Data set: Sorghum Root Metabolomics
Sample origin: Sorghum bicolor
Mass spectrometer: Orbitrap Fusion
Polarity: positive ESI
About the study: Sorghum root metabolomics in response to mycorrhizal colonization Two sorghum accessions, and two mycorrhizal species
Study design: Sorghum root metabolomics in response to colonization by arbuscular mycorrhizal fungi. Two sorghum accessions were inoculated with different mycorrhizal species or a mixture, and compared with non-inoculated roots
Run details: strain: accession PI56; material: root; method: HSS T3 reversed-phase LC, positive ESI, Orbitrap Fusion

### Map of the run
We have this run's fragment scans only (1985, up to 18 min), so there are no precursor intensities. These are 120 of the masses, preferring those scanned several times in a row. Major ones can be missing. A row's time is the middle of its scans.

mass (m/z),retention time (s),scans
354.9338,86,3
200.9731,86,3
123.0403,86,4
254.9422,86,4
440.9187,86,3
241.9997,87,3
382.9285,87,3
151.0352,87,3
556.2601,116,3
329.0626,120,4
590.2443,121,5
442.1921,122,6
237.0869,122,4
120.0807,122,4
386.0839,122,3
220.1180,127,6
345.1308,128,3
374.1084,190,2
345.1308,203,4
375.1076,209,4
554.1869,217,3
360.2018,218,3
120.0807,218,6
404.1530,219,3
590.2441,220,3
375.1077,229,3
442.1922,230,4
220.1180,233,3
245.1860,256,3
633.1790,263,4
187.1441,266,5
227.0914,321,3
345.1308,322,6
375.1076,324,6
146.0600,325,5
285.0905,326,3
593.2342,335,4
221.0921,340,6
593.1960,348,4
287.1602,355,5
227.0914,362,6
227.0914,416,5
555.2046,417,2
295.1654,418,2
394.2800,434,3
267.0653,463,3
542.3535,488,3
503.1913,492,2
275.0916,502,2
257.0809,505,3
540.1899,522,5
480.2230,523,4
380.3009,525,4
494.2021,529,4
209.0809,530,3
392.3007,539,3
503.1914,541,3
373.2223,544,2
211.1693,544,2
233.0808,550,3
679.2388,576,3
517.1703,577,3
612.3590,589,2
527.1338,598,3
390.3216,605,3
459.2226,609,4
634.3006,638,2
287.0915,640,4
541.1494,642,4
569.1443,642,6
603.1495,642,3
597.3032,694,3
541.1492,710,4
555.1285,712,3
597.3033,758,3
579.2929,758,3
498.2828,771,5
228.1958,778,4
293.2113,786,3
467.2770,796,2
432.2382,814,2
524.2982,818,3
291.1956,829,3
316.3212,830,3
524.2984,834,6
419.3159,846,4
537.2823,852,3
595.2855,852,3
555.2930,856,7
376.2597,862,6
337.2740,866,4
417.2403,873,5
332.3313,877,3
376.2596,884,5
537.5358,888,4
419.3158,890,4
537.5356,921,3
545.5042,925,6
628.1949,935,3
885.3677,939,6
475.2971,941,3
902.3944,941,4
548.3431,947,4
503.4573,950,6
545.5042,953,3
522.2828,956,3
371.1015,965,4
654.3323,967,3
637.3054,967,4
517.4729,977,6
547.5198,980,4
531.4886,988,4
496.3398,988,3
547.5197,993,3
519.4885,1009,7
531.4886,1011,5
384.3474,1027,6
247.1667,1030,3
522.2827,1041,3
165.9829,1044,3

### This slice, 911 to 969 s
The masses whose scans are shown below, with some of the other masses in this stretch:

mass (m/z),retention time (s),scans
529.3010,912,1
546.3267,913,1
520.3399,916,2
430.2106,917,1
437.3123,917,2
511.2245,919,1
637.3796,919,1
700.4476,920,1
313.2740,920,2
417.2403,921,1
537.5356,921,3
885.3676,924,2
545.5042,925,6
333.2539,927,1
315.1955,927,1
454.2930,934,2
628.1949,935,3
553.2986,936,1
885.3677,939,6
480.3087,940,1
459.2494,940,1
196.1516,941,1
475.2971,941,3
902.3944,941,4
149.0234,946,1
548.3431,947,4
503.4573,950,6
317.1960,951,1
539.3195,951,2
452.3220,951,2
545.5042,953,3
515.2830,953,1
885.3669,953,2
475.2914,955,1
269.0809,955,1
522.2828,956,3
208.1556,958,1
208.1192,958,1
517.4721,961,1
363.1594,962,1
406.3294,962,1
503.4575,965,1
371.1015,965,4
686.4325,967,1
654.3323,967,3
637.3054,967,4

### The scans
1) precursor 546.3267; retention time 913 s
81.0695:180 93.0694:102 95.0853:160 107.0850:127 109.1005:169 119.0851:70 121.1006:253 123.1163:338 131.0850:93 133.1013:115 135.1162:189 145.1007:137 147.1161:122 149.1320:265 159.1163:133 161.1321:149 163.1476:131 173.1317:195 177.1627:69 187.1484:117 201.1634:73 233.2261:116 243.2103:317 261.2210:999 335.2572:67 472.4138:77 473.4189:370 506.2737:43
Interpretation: C27H48NO10+; most likely C27H44O10 as [M+NH4]+. No structure assigned. Class: Fatty Acyls.
Fragment ions:
- 335.2572 = C21H35O3+
- 261.2210 = C18H29O+
- 243.2103 = C18H27+
- 233.2261 = C17H29+
- 201.1634 = C15H21+
- 187.1484 = C14H19+
- 177.1627 = C13H21+
- 173.1317 = C13H17+
- 163.1476 = C12H19+
- 161.1321 = C12H17+
- 159.1163 = C12H15+
- 149.1320 = C11H17+
- 147.1161 = C11H15+
- 145.1007 = C11H13+
- 135.1162 = C10H15+
- 133.1013 = C10H13+
- 131.0850 = C10H11+
- 123.1163 = C9H15+
- 121.1006 = C9H13+
- 119.0851 = C9H11+
- 109.1005 = C8H13+
- 107.0850 = C8H11+
- 95.0853 = C7H11+
- 93.0694 = C7H9+
- 81.0695 = C6H9+

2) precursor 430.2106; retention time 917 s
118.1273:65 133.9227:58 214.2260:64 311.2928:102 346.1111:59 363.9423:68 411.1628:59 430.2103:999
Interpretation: The ion is C21H33KN3O4+. Another ion of the same compound would help confirm this.

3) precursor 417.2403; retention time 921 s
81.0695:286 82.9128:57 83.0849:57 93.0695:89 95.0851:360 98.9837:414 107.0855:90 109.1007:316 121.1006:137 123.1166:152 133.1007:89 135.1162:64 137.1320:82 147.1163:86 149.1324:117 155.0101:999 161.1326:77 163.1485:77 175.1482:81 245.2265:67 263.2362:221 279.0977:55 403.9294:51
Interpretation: Tentative composition C21H38O6P+.
Possible structures for C21H37O6P [M+H]+ (probability):
- CPA(18:2(9Z,12Z)/0:0), CCCCCC=CCC=CCCCCCCCC(=O)OCC1COP(=O)(O)O1: 0.43
- something else: 0.57
Fragment ions:
- 279.0977 = C11H20O6P+
- 263.2362 = C18H31O+
- 245.2265 = C18H29+
- 175.1482 = C13H19+
- 163.1485 = C12H19+
- 161.1326 = C12H17+
- 155.0101 = C3H8O5P+
- 149.1324 = C11H17+
- 147.1163 = C11H15+
- 137.1320 = C10H17+
- 135.1162 = C10H15+
- 133.1007 = C10H13+
- 123.1166 = C9H15+
- 121.1006 = C9H13+
- 109.1007 = C8H13+
- 107.0855 = C8H11+
- 98.9837 = H4O4P+
- 95.0851 = C7H11+
- 93.0695 = C7H9+
- 83.0849 = C6H11+
- 81.0695 = C6H9+

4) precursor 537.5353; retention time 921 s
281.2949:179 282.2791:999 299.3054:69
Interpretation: Likely N-[2-(hexadecanoylamino)ethyl]hexadecanamide, CCCCCCCCCCCCCCCC(=O)NCCNC(=O)CCCCCCCCCCCCCCC or a close isomer (C34H68N2O2, [M+H]+). Class: Fatty Acyls.
Fragment ions:
- 299.3054 = C18H39N2O+
- 282.2791 = C18H36NO+
- 281.2949 = C18H37N2+

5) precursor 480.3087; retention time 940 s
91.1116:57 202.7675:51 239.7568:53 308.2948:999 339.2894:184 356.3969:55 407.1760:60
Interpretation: C23H47NO7P+; most likely C23H46NO7P as [M+H]+. No structure assigned. Class: Glycerophospholipids.
Possible structures for C23H46NO7P [M+H]+ (probability):
- GP-NAE 18:1, CCCCCCCCC=CCCCCCCCC(=O)NCCOP(=O)(O)OCC(O)CO: 0.44
- something else: 0.56
Fragment ions:
- 339.2894 = C21H39O3+
- 308.2948 = C20H38NO+

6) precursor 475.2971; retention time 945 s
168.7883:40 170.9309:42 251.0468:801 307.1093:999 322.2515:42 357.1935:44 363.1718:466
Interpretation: C28H44O4P+; most likely C28H43O4P as [M+H]+. No structure assigned. Class: Organic phosphoric acids and derivatives.
Fragment ions:
- 363.1718 = C20H28O4P+
- 307.1093 = C16H20O4P+
- 251.0468 = C12H12O4P+

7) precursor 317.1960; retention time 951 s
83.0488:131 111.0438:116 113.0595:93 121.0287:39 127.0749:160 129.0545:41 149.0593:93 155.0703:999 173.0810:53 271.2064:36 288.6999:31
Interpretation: Tentative composition C16H29O6+.
Possible structures for C16H30O7 [M+H-H2O]+ (probability):
- 6-[2-[2-(2-butoxyethoxy)ethoxy]ethoxy]-6-oxohexanoic acid, CCCCOCCOCCOCCOC(=O)CCCCC(=O)O: 0.18
- CCCCOCCOCCOC(=O)CCCCC(=O)OCCO (in silico): 0.06
- something else: 0.76
Fragment ions:
- 173.0810 = C8H13O4+
- 155.0703 = C8H11O3+
- 149.0593 = C9H9O2+
- 129.0545 = C6H9O3+
- 127.0749 = C7H11O2+
- 113.0595 = C6H9O2+
- 111.0438 = C6H7O2+
- 83.0488 = C5H7O+

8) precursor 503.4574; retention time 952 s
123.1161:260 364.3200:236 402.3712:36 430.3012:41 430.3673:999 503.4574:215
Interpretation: Ion C32H59N2O2+; neutral C32H58N2O2, RDBE 5; structure open.
Fragment ions:
- 503.4574 = precursor
- 430.3673 = C28H48NO2+
- 364.3200 = C23H42NO2+
- 123.1161 = C9H15+

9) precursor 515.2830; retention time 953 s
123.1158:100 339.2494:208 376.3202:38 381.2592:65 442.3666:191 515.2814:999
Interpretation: Tentative composition C24H44NaO10+.
Fragment ions:
- 515.2814 = precursor
- 381.2592 = C20H38NaO5+
- 339.2494 = C18H36NaO4+
- 123.1158 = C9H15+

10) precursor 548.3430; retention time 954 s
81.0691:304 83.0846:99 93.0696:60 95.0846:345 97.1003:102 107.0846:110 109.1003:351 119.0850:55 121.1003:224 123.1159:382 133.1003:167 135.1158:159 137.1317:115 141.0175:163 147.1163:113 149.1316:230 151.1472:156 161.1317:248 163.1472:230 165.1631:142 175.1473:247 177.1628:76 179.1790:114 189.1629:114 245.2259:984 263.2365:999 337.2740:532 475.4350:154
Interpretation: C27H50NO10+; most likely C27H46O10 as [M+NH4]+. No structure assigned. Class: Fatty Acyls.
Fragment ions:
- 263.2365 = C18H31O+
- 245.2259 = C18H29+
- 189.1629 = C14H21+
- 179.1790 = C13H23+
- 177.1628 = C13H21+
- 175.1473 = C13H19+
- 165.1631 = C12H21+
- 163.1472 = C12H19+
- 161.1317 = C12H17+
- 151.1472 = C11H19+
- 149.1316 = C11H17+
- 147.1163 = C11H15+
- 141.0175 = C6H5O4+
- 137.1317 = C10H17+
- 135.1158 = C10H15+
- 133.1003 = C10H13+
- 123.1159 = C9H15+
- 121.1003 = C9H13+
- 119.0850 = C9H11+
- 109.1003 = C8H13+
- 107.0846 = C8H11+
- 97.1003 = C7H13+
- 95.0846 = C7H11+
- 93.0696 = C7H9+
- 83.0846 = C6H11+
- 81.0691 = C6H9+

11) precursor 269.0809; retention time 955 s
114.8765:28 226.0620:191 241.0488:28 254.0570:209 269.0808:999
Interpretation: C16H13O4+; most likely C16H12O4 as [M+H]+. No structure assigned.
Possible structures for C16H12O4 [M+H]+ (probability):
- Trigraecum, COc1cc2c(=O)cc(-c3ccccc3)oc2cc1O: 0.35
- Tectochrysin, COc1cc(O)c2c(=O)cc(-c3ccccc3)oc2c1: 0.04
- 2-(5-hydroxy-2-methoxyphenyl)chromen-4-one, COc1ccc(O)cc1-c1cc(=O)c2ccccc2o1: 0.04
- something else: 0.57
Fragment ions:
- 269.0808 = precursor
- 254.0570 = C15H10O4+•
- 241.0488 = C14H9O4+
- 226.0620 = C14H10O3+•

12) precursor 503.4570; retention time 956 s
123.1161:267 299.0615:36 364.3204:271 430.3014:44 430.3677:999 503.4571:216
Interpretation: Formula C32H58N2O2 ([M+H]+), rings plus double bonds: 5. No structure assigned.
Fragment ions:
- 503.4571 = precursor
- 430.3677 = C28H48NO2+
- 364.3204 = C23H42NO2+
- 123.1161 = C9H15+

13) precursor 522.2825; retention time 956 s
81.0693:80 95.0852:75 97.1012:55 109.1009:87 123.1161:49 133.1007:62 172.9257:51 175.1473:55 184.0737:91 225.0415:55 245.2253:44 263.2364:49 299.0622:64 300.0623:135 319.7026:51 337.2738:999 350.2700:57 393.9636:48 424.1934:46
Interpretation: The ion is C24H45NO9P+. Class: Glycerophospholipids.
Fragment ions:
- 337.2738 = C21H37O3+
- 263.2364 = C18H31O+
- 245.2253 = C18H29+
- 184.0737 = C5H15NO4P+
- 175.1473 = C13H19+
- 133.1007 = C10H13+
- 123.1161 = C9H15+
- 109.1009 = C8H13+
- 97.1012 = C7H13+
- 95.0852 = C7H11+
- 81.0693 = C6H9+

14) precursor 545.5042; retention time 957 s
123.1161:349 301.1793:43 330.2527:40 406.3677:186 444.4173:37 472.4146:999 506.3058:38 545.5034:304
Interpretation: Formula candidates: C35H65N2O2+, score 0.89. The first would be C35H64N2O2 as [M+H]+. Assuming C35H65N2O2+: assigned ions: 472.4146 C31H54NO2+, 406.3677 C26H48NO2+, 123.1161 C9H15+.

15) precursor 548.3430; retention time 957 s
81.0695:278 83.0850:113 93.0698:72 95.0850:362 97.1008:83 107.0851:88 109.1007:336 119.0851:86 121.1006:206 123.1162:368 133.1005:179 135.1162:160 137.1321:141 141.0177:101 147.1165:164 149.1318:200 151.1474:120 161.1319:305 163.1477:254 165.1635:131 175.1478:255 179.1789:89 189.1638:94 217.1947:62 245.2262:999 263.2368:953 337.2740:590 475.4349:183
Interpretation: C27H50NO10+; most likely C27H46O10 as [M+NH4]+. No structure assigned. Class: Fatty Acyls.
Fragment ions:
- 263.2368 = C18H31O+
- 245.2262 = C18H29+
- 217.1947 = C16H25+
- 189.1638 = C14H21+
- 179.1789 = C13H23+
- 175.1478 = C13H19+
- 165.1635 = C12H21+
- 163.1477 = C12H19+
- 161.1319 = C12H17+
- 151.1474 = C11H19+
- 149.1318 = C11H17+
- 147.1165 = C11H15+
- 141.0177 = C6H5O4+
- 137.1321 = C10H17+
- 135.1162 = C10H15+
- 133.1005 = C10H13+
- 123.1162 = C9H15+
- 121.1006 = C9H13+
- 119.0851 = C9H11+
- 109.1007 = C8H13+
- 107.0851 = C8H11+
- 97.1008 = C7H13+
- 95.0850 = C7H11+
- 93.0698 = C7H9+
- 83.0850 = C6H11+
- 81.0695 = C6H9+

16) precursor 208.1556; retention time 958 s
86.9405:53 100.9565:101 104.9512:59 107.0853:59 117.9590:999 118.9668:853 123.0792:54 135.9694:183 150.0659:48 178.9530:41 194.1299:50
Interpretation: Likely inorganic or metal-containing ion.

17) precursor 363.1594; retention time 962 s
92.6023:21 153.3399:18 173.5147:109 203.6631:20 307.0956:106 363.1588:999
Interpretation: Tentative composition C23H23O4+. A better scan would help confirm this.

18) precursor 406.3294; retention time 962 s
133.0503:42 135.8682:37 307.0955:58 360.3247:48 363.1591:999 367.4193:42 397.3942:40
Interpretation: The ion is C23H45NNaO3+. Another ion of the same compound would help confirm this. Some main peaks are unassigned, so the spectrum may be mixed.

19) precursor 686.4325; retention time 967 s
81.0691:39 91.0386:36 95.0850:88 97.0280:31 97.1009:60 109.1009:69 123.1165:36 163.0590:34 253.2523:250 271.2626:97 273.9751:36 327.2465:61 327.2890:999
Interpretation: Tentative composition C32H64NO14+.
Fragment ions:
- 327.2890 = C20H39O3+
- 271.2626 = C17H35O2+
- 253.2523 = C17H33O+
- 109.1009 = C8H13+
- 97.1009 = C7H13+
- 95.0850 = C7H11+

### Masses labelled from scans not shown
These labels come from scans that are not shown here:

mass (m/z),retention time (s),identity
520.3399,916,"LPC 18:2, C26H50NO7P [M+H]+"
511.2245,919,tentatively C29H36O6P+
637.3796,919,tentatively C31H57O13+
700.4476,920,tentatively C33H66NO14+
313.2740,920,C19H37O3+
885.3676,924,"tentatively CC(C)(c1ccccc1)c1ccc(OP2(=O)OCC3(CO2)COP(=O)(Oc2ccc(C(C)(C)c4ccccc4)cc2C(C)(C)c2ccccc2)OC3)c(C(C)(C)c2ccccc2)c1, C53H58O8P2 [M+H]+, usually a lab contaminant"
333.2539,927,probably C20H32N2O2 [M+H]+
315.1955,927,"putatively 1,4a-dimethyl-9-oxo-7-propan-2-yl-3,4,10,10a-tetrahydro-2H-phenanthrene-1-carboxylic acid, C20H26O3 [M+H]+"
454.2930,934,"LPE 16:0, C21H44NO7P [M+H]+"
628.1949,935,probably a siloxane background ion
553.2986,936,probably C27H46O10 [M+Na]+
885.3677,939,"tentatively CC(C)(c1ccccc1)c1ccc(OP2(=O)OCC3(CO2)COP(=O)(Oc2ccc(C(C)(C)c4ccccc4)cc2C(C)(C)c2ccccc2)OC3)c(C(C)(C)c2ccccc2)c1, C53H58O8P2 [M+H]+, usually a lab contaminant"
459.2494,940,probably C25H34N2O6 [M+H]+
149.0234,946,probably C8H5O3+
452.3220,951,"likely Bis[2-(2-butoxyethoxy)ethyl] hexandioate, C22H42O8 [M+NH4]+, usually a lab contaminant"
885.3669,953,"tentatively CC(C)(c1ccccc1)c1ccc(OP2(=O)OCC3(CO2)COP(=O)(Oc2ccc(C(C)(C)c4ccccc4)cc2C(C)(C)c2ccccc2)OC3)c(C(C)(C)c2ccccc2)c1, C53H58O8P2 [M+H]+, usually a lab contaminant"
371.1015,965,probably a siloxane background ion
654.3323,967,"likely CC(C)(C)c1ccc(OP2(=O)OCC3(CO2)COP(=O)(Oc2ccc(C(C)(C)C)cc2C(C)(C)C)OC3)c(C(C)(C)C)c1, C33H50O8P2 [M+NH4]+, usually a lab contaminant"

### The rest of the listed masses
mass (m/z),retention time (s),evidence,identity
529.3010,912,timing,probably [M+H]+ of the molecule that gives 546.3267 (C27H44O10)
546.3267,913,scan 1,probably C27H44O10 [M+NH4]+
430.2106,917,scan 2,probably C21H33KN3O4+
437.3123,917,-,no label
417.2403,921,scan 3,tentatively C21H38O6P+
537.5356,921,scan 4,"likely N-[2-(hexadecanoylamino)ethyl]hexadecanamide or an isomer, C34H68N2O2 [M+H]+, usually a lab contaminant"
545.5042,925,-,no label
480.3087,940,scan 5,probably C23H46NO7P [M+H]+
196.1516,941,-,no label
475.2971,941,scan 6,probably C28H43O4P [M+H]+
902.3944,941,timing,"probably [M+NH4]+ of the molecule that gives 885.3677 (C53H58O8P2), usually a lab contaminant"
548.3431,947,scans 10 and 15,probably C27H46O10 [M+NH4]+
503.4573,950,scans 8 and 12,probably C32H58N2O2 [M+H]+
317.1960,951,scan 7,tentatively C16H29O6+
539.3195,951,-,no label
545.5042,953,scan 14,no label
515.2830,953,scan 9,tentatively C24H44NaO10+
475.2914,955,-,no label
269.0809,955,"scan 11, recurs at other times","probably C16H12O4 [M+H]+ (perhaps background, or a peak's tail)"
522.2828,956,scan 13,C24H45NO9P+
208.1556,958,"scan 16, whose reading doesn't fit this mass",no label
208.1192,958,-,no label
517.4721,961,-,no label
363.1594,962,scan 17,tentatively C23H23O4+
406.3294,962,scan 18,probably C23H45NNaO3+ (the spectrum may be mixed)
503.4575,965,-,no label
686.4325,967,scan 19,tentatively C32H64NO14+
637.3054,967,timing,"probably [M+H]+ of the molecule that gives 654.3323 (C33H50O8P2), usually a lab contaminant"

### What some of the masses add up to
- At 913 s, 2 masses probably come from one molecule, C27H44O10: 546.3267 [M+NH4]+ and 529.3010 [M+H]+.
- At 939 s, 2 masses probably come from one molecule, tentatively CC(C)(c1ccccc1)c1ccc(OP2(=O)OCC3(CO2)COP(=O)(Oc2ccc(C(C)(C)c4ccccc4)cc2C(C)(C)c2ccccc2)OC3)c(C(C)(C)c2ccccc2)c1 (C53H58O8P2), usually a lab contaminant: 885.3677 [M+H]+ and 902.3944 [M+NH4]+.
- At 967 s, 2 masses probably come from one molecule, likely CC(C)(C)c1ccc(OP2(=O)OCC3(CO2)COP(=O)(Oc2ccc(C(C)(C)C)cc2C(C)(C)C)OC3)c(C(C)(C)C)c1 (C33H50O8P2), usually a lab contaminant: 654.3323 [M+NH4]+ and 637.3054 [M+H]+.